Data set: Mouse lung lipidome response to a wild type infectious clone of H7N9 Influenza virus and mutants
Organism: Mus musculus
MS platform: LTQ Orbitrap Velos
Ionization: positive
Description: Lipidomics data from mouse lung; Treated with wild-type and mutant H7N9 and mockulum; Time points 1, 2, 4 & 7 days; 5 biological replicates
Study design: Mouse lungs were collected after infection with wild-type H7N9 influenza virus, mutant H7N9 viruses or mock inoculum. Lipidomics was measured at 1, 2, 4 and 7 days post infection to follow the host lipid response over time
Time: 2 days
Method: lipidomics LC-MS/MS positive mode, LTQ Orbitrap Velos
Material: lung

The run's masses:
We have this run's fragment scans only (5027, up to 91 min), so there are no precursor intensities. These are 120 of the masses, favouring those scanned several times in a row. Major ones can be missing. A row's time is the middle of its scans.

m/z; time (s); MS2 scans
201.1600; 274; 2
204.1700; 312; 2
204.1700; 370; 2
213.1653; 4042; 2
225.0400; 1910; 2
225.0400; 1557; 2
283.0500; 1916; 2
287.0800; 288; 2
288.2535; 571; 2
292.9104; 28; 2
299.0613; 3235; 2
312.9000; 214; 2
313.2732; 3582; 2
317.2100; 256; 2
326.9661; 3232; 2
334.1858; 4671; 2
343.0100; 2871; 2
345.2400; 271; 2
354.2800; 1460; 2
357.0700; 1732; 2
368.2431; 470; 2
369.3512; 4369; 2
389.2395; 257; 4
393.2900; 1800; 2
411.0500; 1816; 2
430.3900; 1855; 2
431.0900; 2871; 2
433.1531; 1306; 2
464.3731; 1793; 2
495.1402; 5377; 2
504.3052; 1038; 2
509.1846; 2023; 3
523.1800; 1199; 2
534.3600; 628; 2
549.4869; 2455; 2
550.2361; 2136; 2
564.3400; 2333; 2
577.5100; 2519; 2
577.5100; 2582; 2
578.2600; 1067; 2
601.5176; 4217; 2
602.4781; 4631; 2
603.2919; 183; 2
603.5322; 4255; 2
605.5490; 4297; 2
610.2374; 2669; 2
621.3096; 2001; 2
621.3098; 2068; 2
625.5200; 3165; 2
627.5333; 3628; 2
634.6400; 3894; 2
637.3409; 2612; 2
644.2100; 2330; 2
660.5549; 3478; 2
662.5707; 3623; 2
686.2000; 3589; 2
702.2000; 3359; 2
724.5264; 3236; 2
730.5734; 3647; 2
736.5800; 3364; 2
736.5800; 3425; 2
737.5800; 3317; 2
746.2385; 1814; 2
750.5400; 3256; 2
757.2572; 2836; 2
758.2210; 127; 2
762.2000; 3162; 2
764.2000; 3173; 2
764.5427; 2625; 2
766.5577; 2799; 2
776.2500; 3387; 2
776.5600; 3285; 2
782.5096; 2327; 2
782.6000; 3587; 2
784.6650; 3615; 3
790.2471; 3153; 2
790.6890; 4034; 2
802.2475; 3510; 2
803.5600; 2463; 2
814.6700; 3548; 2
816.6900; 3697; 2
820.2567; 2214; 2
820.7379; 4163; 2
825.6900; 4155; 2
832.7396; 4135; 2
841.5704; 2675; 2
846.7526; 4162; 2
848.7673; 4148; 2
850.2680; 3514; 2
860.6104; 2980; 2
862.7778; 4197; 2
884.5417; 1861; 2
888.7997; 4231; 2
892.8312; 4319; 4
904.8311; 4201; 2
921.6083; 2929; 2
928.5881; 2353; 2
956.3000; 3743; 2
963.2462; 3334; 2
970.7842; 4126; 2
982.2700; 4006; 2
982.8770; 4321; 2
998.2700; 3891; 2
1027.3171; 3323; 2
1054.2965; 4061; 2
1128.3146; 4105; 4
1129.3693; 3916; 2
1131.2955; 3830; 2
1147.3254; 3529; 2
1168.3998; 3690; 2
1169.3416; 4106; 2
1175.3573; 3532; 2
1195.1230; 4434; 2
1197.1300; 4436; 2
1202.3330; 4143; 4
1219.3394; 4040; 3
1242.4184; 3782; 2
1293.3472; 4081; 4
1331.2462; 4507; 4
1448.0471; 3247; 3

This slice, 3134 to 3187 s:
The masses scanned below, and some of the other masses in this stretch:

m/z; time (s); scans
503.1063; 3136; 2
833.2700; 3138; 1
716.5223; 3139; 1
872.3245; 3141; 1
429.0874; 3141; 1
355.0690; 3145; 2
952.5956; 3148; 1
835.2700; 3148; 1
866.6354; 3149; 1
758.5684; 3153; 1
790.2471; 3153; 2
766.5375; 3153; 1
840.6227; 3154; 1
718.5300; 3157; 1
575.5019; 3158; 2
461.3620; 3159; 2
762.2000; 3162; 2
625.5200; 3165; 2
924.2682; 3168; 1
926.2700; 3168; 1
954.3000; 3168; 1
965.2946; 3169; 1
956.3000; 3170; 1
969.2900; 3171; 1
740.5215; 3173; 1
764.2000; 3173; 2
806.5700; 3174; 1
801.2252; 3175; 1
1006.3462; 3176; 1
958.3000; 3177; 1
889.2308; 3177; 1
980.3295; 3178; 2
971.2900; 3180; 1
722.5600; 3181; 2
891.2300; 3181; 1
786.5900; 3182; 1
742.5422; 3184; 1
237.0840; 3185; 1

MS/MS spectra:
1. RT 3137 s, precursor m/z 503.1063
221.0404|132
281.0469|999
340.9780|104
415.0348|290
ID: Likely siloxane background ion. (p = 0.95)

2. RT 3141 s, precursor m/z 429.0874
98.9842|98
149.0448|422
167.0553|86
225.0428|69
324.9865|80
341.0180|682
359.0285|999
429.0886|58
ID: Likely siloxane background ion. (p = 0.95)

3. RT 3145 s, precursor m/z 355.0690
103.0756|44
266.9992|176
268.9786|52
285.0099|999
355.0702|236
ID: Likely siloxane background ion. (p = 0.95)

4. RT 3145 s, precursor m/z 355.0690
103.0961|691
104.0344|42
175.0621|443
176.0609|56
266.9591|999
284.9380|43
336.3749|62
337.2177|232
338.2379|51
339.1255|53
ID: Likely siloxane background ion. This scan alone may not settle the call. (p = 0.93)

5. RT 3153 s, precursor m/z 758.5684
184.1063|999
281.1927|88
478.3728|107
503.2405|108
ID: Ion formula probably C42H81NO8P+. This ion alone may not settle the call. Some main peaks are unassigned, so the spectrum may be mixed.

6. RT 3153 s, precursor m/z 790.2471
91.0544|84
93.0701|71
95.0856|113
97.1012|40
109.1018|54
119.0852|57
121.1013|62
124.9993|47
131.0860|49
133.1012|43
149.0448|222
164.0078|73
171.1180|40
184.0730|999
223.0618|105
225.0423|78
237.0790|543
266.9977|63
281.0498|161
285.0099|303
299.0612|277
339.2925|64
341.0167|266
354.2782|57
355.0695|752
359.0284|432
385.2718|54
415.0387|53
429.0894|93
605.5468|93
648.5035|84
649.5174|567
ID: Small ions: 121.1013 C9H13+, 119.0852 C9H11+, 109.1018 C8H13+, 95.0856 C7H11+, 93.0701 C7H9+, 91.0544 C7H7+. No formula scored well. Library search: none.

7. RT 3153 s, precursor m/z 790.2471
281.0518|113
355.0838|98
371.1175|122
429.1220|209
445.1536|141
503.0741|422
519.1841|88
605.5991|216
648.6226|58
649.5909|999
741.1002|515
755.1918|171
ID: Likely siloxane background ion. This scan alone may not settle the call. (p = 0.93)

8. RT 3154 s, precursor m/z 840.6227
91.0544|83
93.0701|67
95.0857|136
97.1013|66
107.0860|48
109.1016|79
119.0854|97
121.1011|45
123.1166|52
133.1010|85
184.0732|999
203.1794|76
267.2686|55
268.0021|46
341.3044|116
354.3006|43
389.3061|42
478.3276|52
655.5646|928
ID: Small ions: 133.1010 C10H13+, 123.1166 C9H15+, 119.0854 C9H11+, 109.1016 C8H13+, 97.1013 C7H13+, 95.0857 C7H11+, 93.0701 C7H9+, 91.0544 C7H7+. No formula scored well. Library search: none.

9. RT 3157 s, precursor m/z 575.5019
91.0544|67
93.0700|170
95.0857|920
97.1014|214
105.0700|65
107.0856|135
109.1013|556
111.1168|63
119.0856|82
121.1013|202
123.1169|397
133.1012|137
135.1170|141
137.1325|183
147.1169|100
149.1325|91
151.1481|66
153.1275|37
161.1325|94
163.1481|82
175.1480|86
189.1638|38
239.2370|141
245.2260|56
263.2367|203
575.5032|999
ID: Ion formula probably C37H67O4+. (p = 0.56).
Annotated peaks: 91.0544: C7H7+ | 93.0700: C7H9+ | 95.0857: C7H11+ | 97.1014: C7H13+ | 105.0700: C8H9+ | 107.0856: C8H11+ | 109.1013: C8H13+ | 111.1168: C8H15+ | 119.0856: C9H11+ | 121.1013: C9H13+ | 123.1169: C9H15+ | 133.1012: C10H13+ | 135.1170: C10H15+ | 137.1325: C10H17+ | 147.1169: C11H15+ | 149.1325: C11H17+ | 151.1481: C11H19+ | 153.1275: C10H17O+ | 161.1325: C12H17+ | 163.1481: C12H19+ | 175.1480: C13H19+ | 189.1638: C14H21+ | 239.2370: C16H31O+ | 245.2260: C18H29+ | 263.2367: C18H31O+ | 575.5032: precursor

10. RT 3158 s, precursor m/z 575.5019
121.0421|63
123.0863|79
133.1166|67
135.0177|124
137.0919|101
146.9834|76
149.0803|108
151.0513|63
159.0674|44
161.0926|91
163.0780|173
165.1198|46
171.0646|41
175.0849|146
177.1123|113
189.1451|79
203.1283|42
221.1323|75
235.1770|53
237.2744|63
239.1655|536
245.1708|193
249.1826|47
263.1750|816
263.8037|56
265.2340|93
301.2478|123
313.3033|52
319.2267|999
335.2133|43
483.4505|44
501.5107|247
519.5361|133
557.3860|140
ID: Ion formula probably C37H67O4+.

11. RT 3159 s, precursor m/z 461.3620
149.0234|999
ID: Ion formula probably C29H49O4+. (p = 0.61).
Structure candidates for C29H48O4 [M+H]+, most likely first: 0.16 1-O-decyl 2-O-undecyl benzene-1,2-dicarboxylate, CCCCCCCCCCCOC(=O)c1ccccc1C(=O)OCCCCCCCCCC | 0.05 1-O-decyl 2-O-(9-methyldecyl) benzene-1,2-dicarboxylate, CCCCCCCCCCOC(=O)c1ccccc1C(=O)OCCCCCCCCC(C)C | 0.04 CCCCCCCCCCCCCCOC(=O)c1ccccc1C(=O)OC(C)CCC(C)C | 0.03 2-O-(8-methylnonyl) 1-O-undecyl benzene-1,2-dicarboxylate, CCCCCCCCCCCOC(=O)c1ccccc1C(=O)OCCCCCCCC(C)C | 0.72 something else
Annotated peaks: 149.0234: C8H5O3+

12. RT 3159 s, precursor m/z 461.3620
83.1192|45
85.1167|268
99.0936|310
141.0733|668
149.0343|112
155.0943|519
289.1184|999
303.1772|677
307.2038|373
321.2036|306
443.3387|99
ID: The ion is C29H49O4+. This scan alone may not settle the call. Some main peaks are unassigned, so the spectrum may be mixed.

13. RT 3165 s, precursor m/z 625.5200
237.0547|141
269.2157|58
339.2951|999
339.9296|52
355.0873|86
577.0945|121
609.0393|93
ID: The ion is C41H69O4+. This scan alone may not settle the call. Some main peaks are unassigned, so the spectrum may be mixed.

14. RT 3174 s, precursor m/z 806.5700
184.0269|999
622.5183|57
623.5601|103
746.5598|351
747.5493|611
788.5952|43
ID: Ion formula probably C46H81NO8P+. This scan alone may not settle the call.

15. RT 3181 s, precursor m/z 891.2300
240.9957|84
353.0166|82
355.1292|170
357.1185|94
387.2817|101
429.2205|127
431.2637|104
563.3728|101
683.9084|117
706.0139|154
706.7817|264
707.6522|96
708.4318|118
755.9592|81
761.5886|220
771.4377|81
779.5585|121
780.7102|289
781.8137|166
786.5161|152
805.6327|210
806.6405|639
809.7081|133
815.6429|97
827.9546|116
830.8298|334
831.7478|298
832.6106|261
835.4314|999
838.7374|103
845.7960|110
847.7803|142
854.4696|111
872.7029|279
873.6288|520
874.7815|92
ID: Ion formula probably C42H44NaO20+. Some main peaks are unassigned, so the spectrum may be mixed.

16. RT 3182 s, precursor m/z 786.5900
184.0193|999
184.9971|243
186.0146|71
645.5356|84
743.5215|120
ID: Ion formula probably C44H83NO8P+. The selected precursor is its M+2 isotope peak.

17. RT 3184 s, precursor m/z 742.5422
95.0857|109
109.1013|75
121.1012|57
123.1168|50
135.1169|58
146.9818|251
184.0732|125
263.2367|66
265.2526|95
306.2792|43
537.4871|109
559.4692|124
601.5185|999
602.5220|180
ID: Small ions: 135.1169 C10H15+, 123.1168 C9H15+, 121.1012 C9H13+, 109.1013 C8H13+, 95.0857 C7H11+. Ranked ion formulas (unconfirmed): C39H77NNaO10+, score 0.17. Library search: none.

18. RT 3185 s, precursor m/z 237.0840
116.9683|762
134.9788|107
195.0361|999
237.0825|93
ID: Probably not a sample metabolite as such: calcium adduct ion, CaC8H21O3S+. (p = 0.93)

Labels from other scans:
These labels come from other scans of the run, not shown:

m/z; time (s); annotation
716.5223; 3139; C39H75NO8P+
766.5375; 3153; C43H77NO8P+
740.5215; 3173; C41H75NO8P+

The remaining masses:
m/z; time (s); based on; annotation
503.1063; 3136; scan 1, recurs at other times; probably a siloxane background ion (perhaps background, or a peak's tail)
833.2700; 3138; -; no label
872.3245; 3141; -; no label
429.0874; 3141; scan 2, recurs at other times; probably a siloxane background ion (perhaps background, or a peak's tail)
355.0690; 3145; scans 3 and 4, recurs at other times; probably a siloxane background ion (perhaps background, or a peak's tail)
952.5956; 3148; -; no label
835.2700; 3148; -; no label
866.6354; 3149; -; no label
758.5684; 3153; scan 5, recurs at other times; tentatively C42H81NO8P+ (the spectrum may be mixed) (perhaps background, or a peak's tail)
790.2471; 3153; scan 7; probably a siloxane background ion
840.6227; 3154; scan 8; no label
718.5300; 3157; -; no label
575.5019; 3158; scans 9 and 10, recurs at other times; tentatively C37H67O4+ (perhaps background, or a peak's tail)
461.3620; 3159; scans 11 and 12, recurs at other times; tentatively C29H49O4+ (perhaps background, or a peak's tail)
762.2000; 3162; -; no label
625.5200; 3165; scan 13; probably C41H69O4+ (the spectrum may be mixed)
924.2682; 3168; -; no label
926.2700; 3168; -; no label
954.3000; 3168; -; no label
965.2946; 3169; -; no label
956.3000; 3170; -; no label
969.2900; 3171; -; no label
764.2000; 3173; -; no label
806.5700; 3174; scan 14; tentatively C46H81NO8P+
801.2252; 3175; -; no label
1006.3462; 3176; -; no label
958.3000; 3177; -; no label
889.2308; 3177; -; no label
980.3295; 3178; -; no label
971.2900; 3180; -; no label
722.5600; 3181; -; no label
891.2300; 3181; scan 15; tentatively C42H44NaO20+ (the spectrum may be mixed)
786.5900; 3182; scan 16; perhaps an isotope peak of C44H83NO8P+
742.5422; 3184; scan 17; no label
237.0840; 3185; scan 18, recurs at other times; probably a calcium adduct ion (perhaps background, or a peak's tail)